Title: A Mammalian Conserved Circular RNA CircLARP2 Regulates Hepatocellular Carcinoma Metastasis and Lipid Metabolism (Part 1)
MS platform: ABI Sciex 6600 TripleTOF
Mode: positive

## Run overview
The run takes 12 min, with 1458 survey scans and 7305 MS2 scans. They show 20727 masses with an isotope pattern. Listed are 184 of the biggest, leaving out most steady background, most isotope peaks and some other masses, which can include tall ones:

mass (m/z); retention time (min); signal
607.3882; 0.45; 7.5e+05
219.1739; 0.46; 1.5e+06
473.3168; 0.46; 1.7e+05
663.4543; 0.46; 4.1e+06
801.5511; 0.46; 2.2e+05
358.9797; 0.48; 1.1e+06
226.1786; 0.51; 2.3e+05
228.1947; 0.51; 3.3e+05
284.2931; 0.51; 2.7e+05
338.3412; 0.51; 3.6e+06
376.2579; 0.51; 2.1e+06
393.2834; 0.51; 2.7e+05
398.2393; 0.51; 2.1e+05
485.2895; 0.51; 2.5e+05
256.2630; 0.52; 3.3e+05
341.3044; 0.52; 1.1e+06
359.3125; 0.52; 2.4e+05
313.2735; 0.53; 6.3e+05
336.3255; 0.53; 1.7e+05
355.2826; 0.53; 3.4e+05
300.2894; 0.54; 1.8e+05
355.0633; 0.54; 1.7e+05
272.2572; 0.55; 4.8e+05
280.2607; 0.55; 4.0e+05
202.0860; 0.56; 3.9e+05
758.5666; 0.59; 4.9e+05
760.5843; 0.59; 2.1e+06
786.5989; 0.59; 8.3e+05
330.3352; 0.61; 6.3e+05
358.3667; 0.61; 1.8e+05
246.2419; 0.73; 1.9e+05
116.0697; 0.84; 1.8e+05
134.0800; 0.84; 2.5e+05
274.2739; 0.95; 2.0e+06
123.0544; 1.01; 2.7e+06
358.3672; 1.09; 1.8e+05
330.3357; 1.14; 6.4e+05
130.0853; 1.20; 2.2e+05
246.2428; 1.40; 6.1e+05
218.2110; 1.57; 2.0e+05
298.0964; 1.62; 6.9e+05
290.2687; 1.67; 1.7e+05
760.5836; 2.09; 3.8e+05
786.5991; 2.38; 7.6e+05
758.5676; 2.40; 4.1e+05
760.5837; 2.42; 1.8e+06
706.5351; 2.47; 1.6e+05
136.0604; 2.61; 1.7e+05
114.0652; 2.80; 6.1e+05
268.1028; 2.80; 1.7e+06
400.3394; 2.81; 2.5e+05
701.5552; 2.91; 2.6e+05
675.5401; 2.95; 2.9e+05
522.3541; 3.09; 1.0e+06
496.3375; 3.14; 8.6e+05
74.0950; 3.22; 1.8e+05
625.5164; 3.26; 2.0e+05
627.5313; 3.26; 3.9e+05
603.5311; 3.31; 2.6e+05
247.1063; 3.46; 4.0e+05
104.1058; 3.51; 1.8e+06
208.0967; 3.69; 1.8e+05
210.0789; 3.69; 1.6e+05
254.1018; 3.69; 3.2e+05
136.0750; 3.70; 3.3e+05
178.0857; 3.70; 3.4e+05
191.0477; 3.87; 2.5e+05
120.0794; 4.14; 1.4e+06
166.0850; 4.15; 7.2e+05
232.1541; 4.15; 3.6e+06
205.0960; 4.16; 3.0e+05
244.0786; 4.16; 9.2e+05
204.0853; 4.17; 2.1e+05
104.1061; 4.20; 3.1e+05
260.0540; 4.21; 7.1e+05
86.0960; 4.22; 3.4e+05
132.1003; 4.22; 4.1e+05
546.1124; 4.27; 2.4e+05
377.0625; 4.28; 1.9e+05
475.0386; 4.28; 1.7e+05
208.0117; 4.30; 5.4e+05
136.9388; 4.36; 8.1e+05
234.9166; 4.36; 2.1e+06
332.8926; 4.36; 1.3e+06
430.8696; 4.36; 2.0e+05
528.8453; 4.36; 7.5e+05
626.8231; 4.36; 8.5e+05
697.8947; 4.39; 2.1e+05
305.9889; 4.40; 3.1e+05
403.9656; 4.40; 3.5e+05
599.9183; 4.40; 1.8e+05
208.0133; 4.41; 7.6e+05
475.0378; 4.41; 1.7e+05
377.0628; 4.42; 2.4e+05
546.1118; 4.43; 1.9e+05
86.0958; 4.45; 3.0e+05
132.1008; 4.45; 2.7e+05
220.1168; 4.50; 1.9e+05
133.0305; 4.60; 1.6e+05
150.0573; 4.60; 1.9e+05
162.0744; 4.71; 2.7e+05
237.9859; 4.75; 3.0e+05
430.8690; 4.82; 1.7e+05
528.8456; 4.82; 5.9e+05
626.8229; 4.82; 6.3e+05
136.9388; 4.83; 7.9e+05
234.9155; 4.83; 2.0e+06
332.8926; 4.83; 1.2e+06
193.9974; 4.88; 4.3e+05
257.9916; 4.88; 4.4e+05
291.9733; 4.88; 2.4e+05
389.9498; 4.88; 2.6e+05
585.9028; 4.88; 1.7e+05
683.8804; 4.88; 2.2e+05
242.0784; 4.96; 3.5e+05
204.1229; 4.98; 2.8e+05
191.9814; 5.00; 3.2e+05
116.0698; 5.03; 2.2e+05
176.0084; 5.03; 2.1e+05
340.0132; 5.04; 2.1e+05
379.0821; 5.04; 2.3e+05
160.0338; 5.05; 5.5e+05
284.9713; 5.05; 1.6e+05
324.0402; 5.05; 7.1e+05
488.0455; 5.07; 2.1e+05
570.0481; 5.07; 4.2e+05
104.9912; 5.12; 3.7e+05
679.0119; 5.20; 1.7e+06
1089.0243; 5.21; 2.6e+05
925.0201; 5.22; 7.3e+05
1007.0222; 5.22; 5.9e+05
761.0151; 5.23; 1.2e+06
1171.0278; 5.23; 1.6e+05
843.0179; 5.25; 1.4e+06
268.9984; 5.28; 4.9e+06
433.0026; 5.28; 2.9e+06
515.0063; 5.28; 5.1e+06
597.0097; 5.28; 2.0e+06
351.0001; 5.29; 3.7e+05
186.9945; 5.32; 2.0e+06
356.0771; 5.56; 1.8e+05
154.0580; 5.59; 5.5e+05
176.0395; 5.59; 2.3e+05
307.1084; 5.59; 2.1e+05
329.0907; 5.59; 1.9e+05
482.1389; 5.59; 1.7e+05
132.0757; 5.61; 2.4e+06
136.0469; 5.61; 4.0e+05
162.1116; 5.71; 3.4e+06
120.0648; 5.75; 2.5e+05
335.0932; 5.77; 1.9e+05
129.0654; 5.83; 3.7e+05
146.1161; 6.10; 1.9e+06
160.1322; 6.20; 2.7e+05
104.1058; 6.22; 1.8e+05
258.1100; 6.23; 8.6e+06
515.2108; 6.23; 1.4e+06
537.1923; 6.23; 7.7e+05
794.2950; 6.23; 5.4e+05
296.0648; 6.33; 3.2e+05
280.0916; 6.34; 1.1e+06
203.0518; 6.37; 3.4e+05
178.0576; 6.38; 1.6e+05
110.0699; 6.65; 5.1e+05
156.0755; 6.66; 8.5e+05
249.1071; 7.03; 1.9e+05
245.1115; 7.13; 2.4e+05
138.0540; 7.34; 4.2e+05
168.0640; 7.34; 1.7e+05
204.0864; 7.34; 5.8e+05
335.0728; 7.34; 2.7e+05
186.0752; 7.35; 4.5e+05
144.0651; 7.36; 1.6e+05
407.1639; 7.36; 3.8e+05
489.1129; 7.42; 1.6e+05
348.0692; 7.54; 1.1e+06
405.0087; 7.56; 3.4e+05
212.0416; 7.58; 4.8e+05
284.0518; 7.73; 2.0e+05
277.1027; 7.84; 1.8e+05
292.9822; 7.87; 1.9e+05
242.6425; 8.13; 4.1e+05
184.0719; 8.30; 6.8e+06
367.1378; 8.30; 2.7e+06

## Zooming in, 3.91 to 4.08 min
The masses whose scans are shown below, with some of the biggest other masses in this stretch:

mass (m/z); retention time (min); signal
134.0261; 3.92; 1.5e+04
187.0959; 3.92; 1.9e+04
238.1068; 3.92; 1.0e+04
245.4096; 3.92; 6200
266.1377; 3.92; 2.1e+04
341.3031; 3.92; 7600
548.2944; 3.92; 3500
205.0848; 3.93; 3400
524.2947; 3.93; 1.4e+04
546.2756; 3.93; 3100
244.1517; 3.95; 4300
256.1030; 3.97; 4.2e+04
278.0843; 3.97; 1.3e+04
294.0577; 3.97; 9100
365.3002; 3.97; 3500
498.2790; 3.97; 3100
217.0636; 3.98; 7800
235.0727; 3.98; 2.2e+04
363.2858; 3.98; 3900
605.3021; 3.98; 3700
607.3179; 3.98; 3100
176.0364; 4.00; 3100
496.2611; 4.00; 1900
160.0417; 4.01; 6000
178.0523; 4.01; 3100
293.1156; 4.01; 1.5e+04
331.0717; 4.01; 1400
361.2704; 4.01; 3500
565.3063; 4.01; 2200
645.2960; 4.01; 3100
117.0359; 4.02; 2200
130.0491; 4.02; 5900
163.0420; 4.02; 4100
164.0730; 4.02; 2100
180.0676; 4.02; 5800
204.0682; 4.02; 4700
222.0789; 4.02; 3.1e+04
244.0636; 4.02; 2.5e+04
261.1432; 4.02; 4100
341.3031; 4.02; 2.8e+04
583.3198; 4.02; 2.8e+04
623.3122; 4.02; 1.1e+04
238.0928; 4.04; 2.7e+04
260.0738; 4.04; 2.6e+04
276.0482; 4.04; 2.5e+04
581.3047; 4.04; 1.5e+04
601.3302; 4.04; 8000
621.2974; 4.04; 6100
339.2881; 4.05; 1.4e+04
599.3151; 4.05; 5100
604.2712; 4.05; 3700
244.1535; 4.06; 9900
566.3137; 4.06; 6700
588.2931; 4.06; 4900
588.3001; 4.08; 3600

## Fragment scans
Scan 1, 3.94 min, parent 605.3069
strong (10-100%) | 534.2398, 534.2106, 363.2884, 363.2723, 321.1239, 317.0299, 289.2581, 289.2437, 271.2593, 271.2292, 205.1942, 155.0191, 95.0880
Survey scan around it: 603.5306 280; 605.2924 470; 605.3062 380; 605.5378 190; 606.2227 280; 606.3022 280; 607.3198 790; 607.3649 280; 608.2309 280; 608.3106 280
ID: Ion formula probably C27H51NaO11P+. This ion alone may not settle the call. The spectrum may be mixed.

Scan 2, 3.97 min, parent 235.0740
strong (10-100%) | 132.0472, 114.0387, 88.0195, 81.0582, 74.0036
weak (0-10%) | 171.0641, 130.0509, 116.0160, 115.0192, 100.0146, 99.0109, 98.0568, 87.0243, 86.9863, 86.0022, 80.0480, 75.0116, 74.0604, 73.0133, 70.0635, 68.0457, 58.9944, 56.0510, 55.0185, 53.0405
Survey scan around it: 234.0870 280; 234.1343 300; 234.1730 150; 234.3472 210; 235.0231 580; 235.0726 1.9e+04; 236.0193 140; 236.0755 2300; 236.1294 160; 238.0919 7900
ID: Ion formula probably C8H15N2O4S+. The call may need more than this one scan. Much of the strong signal is not assigned to this ion.

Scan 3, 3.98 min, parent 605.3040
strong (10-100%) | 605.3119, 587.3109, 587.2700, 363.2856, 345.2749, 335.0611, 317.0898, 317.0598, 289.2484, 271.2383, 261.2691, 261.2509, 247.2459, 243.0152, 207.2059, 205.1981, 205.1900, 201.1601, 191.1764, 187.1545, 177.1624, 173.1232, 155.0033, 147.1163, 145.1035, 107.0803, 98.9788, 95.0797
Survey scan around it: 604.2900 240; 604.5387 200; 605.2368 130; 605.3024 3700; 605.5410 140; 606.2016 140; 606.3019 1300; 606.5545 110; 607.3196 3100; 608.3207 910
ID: Ion formula probably C27H51NaO11P+. This ion alone may not settle the call. (p = 0.84).
Annotated peaks:
m/z 147.1163 C11H15+
m/z 243.0152 C9H7O8+
m/z 289.2484 C18H34NaO+
m/z 345.2749 C21H38NaO2+
m/z 605.3119 C27H51NaO11P+ (precursor)

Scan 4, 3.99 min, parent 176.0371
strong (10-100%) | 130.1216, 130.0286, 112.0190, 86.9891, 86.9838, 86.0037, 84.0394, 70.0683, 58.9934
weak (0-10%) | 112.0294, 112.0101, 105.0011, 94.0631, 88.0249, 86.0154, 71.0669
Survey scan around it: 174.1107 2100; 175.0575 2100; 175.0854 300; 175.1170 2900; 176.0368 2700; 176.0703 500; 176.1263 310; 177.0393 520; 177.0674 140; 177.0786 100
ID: Ion formula probably C6H10NO3S+. Much of the strong signal is not assigned to this ion.

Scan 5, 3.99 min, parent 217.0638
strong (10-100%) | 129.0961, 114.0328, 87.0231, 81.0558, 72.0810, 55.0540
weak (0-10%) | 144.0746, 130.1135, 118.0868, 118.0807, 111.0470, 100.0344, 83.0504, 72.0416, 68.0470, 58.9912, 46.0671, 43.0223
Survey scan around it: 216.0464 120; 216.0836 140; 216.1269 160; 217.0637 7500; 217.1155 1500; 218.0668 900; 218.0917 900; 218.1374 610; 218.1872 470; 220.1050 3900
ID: Ion formula probably C8H13N2O3S+. This ion alone may not settle the call. (p = 0.80).
Annotated peaks:
m/z 55.0540 C4H7+
m/z 72.0810 C4H10N+
m/z 83.0504 C5H7O+
m/z 118.0868 C5H12NO2+ (C3HNOS lost)

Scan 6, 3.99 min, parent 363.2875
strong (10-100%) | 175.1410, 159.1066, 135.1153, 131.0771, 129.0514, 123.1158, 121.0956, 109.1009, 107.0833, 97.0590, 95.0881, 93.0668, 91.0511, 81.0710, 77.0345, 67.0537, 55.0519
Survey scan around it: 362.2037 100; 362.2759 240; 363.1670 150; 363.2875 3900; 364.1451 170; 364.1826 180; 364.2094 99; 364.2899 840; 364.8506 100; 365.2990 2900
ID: Comes out with scan 3, whose fragments include this mass, so it may be a piece formed before the scan. Going by this scan only: Ion formula probably C23H39O3+. Much of the strong signal is not assigned to this ion.

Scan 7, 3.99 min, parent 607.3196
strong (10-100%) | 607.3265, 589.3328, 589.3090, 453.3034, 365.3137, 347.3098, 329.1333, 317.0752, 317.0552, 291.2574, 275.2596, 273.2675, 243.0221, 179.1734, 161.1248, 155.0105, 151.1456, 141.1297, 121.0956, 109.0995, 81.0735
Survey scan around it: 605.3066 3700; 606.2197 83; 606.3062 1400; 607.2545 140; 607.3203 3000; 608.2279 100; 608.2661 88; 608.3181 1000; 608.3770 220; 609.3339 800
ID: Neutral losses: H2O to 589.3090. By mass alone: 121.0956 C4H13N2O2+.

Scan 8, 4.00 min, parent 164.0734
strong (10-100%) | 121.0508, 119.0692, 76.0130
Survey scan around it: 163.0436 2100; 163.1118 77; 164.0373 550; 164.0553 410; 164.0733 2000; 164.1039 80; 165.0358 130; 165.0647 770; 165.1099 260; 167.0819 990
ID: Ion formula probably C6H14NO2S+. Much of the strong signal is not assigned to this ion.

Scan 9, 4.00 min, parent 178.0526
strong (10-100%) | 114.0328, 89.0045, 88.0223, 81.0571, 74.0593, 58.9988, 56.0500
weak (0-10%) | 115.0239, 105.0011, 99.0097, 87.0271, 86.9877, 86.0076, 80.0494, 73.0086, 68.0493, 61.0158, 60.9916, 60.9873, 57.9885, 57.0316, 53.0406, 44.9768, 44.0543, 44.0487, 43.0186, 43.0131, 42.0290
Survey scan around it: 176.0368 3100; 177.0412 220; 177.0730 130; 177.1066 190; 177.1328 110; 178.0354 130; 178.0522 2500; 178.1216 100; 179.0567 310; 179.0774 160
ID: C6H12NO3S+; most likely C6H11NO3S as [M+H]+. No structure assigned. (p = 0.95).
Annotated peaks:
m/z 43.0186 C2H3O+
m/z 44.0487 C2H6N+
m/z 56.0500 C3H6N+
m/z 68.0493 C4H6N+
m/z 74.0593 C3H8NO+
m/z 80.0494 C5H6N+
m/z 87.0271 C4H7S+ (C2H5NO3 lost)
m/z 88.0223 C3H6NS+ (C3H6O3 lost)
m/z 89.0045 C3H5OS+ (C3H7NO2 lost)
m/z 105.0011 C3H5O2S+ (C3H7NO lost)
Chance of each structure for C6H11NO3S [M+H]+:
2-(2-oxopropylamino)-3-sulfanylpropanoic acid, CC(=O)CNC(CS)C(=O)O, p=10%
CC(O)C1NC(C(=O)O)CS1 (in silico), p=7%
5-methyl-1-oxido-1,4-thiazinan-1-ium-3-carboxylic acid, CC1C[S+]([O-])CC(C(=O)O)N1, p=5%
something else, p=78%

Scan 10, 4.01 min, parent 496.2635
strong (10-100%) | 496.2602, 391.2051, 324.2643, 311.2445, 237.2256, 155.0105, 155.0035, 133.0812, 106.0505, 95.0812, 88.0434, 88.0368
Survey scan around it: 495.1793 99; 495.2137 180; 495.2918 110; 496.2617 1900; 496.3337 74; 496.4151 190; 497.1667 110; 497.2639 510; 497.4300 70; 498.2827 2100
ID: A weak lead: LPS 16:1, C22H42NO9P, [M+H]+. This scan alone may not settle the call. (p = 0.66).
Annotated peaks:
m/z 106.0505 C3H8NO3+
m/z 155.0105 C3H8O5P+
m/z 324.2643 C16H39NO3P+
m/z 391.2051 C15H36O9P+
m/z 496.2602 C22H43NO9P+ (precursor)

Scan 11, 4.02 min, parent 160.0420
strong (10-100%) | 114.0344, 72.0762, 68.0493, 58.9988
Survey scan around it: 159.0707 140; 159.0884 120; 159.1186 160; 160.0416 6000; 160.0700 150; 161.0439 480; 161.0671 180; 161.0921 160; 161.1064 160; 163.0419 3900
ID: Ion formula probably C6H10NO2S+. This scan alone may not settle the call.

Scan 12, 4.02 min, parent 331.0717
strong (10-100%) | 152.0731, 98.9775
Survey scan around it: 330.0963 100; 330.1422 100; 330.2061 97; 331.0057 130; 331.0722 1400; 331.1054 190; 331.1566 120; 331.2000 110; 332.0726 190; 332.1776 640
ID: C11H20KN2O5S+; most likely C11H20N2O5S as [M+K]+. No structure assigned. (p = 0.86). Class: Carboxylic acids and derivatives. This ion alone may not settle the call.
Annotated peaks:
m/z 152.0731 C5H14NO2S+

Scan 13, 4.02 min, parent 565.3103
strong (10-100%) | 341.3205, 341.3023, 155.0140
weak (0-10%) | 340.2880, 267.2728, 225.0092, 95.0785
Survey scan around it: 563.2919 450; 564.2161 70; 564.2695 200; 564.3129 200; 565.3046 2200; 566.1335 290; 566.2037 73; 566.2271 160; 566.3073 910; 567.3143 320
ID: A weak lead: LPI 18:0, C27H53O12P, [M+H-2H2O]+. (p = 0.54).
Annotated peaks:
m/z 341.3023 C21H41O3+
m/z 341.3205 C25H41+

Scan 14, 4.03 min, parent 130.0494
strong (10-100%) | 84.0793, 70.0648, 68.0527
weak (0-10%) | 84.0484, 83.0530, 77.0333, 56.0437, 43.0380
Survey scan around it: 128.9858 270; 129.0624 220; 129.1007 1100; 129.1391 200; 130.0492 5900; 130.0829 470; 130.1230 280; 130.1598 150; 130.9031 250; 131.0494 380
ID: Tentatively Pyroglutamic acid, O=C1CCC(C(=O)O)N1 (C5H7NO3, [M+H]+). (p = 0.57).
Chance of each structure for C5H7NO3 [M+H]+:
Pyroglutamic acid, O=C1CCC(C(=O)O)N1, p=57%
4-Oxoproline, O=C1CNC(C(=O)O)C1, p=4%
something else, p=39%

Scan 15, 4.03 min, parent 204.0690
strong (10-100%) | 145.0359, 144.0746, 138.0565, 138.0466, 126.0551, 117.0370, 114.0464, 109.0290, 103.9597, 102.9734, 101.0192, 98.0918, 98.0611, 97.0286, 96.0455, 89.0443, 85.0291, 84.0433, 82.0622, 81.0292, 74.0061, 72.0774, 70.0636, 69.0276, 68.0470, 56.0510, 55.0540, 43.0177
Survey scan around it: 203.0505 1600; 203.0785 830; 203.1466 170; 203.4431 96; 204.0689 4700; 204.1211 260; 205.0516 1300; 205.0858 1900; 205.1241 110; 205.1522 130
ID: Composition C8H14NO3S+; not identified further. This ion alone may not settle the call.

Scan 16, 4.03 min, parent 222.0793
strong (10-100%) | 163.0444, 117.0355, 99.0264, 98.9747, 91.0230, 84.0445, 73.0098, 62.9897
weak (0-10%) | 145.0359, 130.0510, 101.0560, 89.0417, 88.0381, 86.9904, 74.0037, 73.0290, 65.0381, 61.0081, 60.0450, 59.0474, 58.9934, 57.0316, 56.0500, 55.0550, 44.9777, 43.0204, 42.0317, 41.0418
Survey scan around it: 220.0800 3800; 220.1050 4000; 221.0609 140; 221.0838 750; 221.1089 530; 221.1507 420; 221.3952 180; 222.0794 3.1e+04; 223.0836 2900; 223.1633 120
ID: Composition C8H16NO4S+; not identified further. (p = 0.96).
Annotated peaks:
m/z 55.0550 C4H7+
m/z 56.0500 C3H6N+
m/z 62.9897 CH3OS+
m/z 73.0098 C3H5S+
m/z 84.0445 C4H6NO+
m/z 88.0381 C3H6NO2+
m/z 89.0417 C4H9S+
m/z 98.9747 H3O4S+
m/z 99.0264 C5H7S+
m/z 117.0355 C5H9OS+
m/z 130.0510 C5H8NO3+ (C3H8OS lost)

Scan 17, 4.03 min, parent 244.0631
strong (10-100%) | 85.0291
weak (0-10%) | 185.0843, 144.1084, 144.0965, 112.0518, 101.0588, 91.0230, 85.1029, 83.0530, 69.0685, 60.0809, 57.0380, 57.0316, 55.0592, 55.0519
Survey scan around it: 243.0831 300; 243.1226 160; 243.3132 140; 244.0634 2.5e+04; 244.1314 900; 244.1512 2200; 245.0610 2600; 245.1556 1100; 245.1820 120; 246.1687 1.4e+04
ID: Tentatively N-Acetyl-S- (3-hydroxypropyl)-cysteine, CC(=O)NC(CSCCCO)C(=O)O (C8H15NO4S, [M+Na]+). (p = 0.67). Class: Carboxylic acids and derivatives. This ion alone may not settle the call.
Annotated peaks:
m/z 60.0809 C3H10N+
m/z 85.0291 C4H5O2+
m/z 101.0588 C5H9O2+

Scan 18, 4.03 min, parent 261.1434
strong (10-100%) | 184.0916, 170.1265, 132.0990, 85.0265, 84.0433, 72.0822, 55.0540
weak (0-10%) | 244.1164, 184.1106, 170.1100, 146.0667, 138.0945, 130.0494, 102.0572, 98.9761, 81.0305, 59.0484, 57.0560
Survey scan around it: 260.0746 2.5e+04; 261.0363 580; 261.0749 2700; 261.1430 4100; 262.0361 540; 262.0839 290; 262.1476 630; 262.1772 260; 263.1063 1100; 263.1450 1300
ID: C11H21N2O5+; most likely C11H20N2O5 as [M+H]+. No structure assigned.

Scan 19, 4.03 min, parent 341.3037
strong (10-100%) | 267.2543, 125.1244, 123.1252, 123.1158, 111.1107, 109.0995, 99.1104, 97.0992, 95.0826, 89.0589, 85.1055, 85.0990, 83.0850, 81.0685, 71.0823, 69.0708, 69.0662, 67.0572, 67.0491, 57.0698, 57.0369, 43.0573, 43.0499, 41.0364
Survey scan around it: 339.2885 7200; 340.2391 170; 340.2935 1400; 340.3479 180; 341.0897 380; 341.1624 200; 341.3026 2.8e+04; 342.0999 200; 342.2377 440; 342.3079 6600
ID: Composition C21H41O3+; not identified further. This scan alone may not settle the call. Much of the strong signal is not assigned to this ion.

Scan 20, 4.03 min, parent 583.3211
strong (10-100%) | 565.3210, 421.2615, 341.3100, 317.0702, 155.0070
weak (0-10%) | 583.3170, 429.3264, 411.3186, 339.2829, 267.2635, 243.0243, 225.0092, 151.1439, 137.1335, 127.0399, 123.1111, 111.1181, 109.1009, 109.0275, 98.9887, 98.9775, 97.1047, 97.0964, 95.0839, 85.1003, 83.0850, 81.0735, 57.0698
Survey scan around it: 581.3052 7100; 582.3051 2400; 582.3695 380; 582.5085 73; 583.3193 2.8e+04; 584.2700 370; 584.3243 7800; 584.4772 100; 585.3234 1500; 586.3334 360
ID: Ion formula probably C27H52O11P+. This ion alone may not settle the call.

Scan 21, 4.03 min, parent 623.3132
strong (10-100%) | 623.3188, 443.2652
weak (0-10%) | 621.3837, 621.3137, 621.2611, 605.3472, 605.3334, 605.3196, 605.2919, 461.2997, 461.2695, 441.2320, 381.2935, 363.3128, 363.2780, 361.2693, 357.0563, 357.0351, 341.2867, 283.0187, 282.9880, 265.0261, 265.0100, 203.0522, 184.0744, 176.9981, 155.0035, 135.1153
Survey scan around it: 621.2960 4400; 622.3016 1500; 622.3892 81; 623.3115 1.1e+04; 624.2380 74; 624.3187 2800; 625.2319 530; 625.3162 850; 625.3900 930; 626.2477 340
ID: A weak lead: LPI 18:0, C27H53O12P, [M+Na]+. This scan alone may not settle the call. (p = 0.69).
Annotated peaks:
m/z 203.0522 C6H12NaO6+
m/z 361.2693 C21H38NaO3+
m/z 623.3188 C27H53NaO12P+ (precursor)

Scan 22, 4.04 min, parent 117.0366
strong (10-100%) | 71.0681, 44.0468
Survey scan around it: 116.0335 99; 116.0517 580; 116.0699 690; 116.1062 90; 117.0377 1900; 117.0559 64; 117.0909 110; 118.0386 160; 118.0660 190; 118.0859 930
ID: Comes out with scan 15, which has this ion among its fragments, so it may be a piece formed before the scan. Without that clue: Ion formula probably C5H9OS+. May be an in-source fragment. Much of the strong signal is not assigned to this ion.

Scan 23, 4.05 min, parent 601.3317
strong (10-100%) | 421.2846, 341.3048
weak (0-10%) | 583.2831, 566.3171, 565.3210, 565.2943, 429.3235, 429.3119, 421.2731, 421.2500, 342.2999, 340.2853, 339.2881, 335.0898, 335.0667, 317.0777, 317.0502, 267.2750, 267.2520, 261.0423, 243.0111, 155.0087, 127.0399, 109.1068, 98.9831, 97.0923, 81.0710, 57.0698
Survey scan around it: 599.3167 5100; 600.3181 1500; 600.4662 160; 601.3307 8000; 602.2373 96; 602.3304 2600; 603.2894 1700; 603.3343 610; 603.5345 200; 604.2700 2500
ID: Elutes with scan 21, and the two masses fit one molecule, C27H53O12P, as [M+Na]+ there and [M+H]+ here. A weak lead: LPI 18:0, C27H53O12P, [M+H]+. (p = 0.63).
Annotated peaks:
m/z 155.0087 C3H8O5P+
m/z 341.3048 C21H41O3+
m/z 421.2731 C21H42O6P+
m/z 421.2846 C25H42O3P+

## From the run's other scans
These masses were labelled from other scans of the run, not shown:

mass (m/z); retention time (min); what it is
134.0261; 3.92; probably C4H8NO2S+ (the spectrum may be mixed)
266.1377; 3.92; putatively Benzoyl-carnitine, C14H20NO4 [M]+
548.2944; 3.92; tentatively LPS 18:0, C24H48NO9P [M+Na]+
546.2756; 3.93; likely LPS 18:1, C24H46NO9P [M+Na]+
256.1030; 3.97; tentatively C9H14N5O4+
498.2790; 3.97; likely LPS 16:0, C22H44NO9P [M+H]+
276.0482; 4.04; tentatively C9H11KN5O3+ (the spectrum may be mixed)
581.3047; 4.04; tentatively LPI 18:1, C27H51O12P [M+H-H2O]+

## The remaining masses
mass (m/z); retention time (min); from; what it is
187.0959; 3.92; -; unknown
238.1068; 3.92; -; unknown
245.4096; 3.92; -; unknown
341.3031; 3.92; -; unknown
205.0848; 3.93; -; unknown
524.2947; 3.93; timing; probably [M+H]+ of the molecule that gives 546.2756 (likely LPS 18:1)
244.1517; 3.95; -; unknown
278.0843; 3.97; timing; probably [M+Na]+ of the molecule that gives 256.1030 (tentatively C9H13N5O4)
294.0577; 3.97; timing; probably [M+K]+ of the molecule that gives 256.1030 (tentatively C9H13N5O4)
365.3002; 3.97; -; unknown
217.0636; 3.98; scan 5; tentatively C8H13N2O3S+
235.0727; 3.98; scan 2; tentatively C8H15N2O4S+ (the spectrum may be mixed)
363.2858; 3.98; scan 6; tentatively C23H39O3+ (the spectrum may be mixed)
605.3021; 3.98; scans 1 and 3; tentatively C27H51NaO11P+ (the spectrum may be mixed)
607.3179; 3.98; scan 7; unknown
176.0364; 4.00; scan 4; tentatively C6H10NO3S+ (the spectrum may be mixed)
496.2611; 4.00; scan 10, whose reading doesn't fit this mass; unknown
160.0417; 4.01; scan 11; tentatively C6H10NO2S+
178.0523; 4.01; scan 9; probably C6H11NO3S [M+H]+
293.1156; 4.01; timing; probably [M+H]+ of the molecule that gives 331.0717 (C11H20N2O5S)
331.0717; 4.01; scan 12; probably C11H20N2O5S [M+K]+
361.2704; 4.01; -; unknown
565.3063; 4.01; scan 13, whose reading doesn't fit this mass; unknown
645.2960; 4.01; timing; probably [M+2Na-H]+ of the molecule that gives 623.3122 (tentatively LPI 18:0)
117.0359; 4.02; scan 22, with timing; C5H9OS+, probably an in-source fragment of the molecule that gives 222.0789 (C8H16NO4S+)
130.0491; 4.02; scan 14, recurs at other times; tentatively Pyroglutamic acid, C5H7NO3 [M+H]+ (perhaps background, or a peak's tail)
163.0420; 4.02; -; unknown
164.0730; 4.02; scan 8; tentatively C6H14NO2S+ (the spectrum may be mixed)
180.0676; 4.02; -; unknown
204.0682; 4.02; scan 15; probably C8H14NO3S+
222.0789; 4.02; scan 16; C8H16NO4S+
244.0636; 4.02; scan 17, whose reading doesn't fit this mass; unknown
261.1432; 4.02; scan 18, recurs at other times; probably C11H20N2O5 [M+H]+ (perhaps background, or a peak's tail)
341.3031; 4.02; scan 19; probably C21H41O3+ (the spectrum may be mixed)
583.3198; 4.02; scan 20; tentatively C27H52O11P+
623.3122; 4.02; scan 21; tentatively LPI 18:0, C27H53O12P [M+Na]+
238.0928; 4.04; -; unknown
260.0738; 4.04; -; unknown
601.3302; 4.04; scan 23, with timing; probably [M+H]+ of the molecule that gives 623.3122 (tentatively LPI 18:0)
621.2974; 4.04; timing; probably [M+Na]+ of the molecule that gives 581.3047 (tentatively LPI 18:1)
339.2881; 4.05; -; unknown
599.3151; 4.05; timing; probably [M+H]+ of the molecule that gives 581.3047 (tentatively LPI 18:1)
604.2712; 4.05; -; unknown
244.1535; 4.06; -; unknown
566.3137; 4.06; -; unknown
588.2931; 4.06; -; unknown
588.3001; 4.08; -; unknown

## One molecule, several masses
- At 3.93 min, 2 masses probably come from one molecule, likely LPS 18:1 (C24H46NO9P): 546.2756 [M+Na]+ and 524.2947 [M+H]+.
- At 3.97 min, 3 masses probably come from one molecule, C9H13N5O4: 256.1030 [M+H]+, 278.0843 [M+Na]+ and 294.0577 [M+K]+.
- At 4.01 min, 2 masses probably come from one molecule, C11H20N2O5S: 331.0717 [M+K]+ and 293.1156 [M+H]+.
- At 4.02 min, 3 masses probably come from one molecule, tentatively LPI 18:0 (C27H53O12P): 623.3122 [M+Na]+, 601.3302 [M+H]+ and 645.2960 [M+2Na-H]+.
- At 4.04 min, 3 masses probably come from one molecule, tentatively LPI 18:1 (C27H51O12P): 581.3047 [M+H-H2O]+, 599.3151 [M+H]+ and 621.2974 [M+Na]+.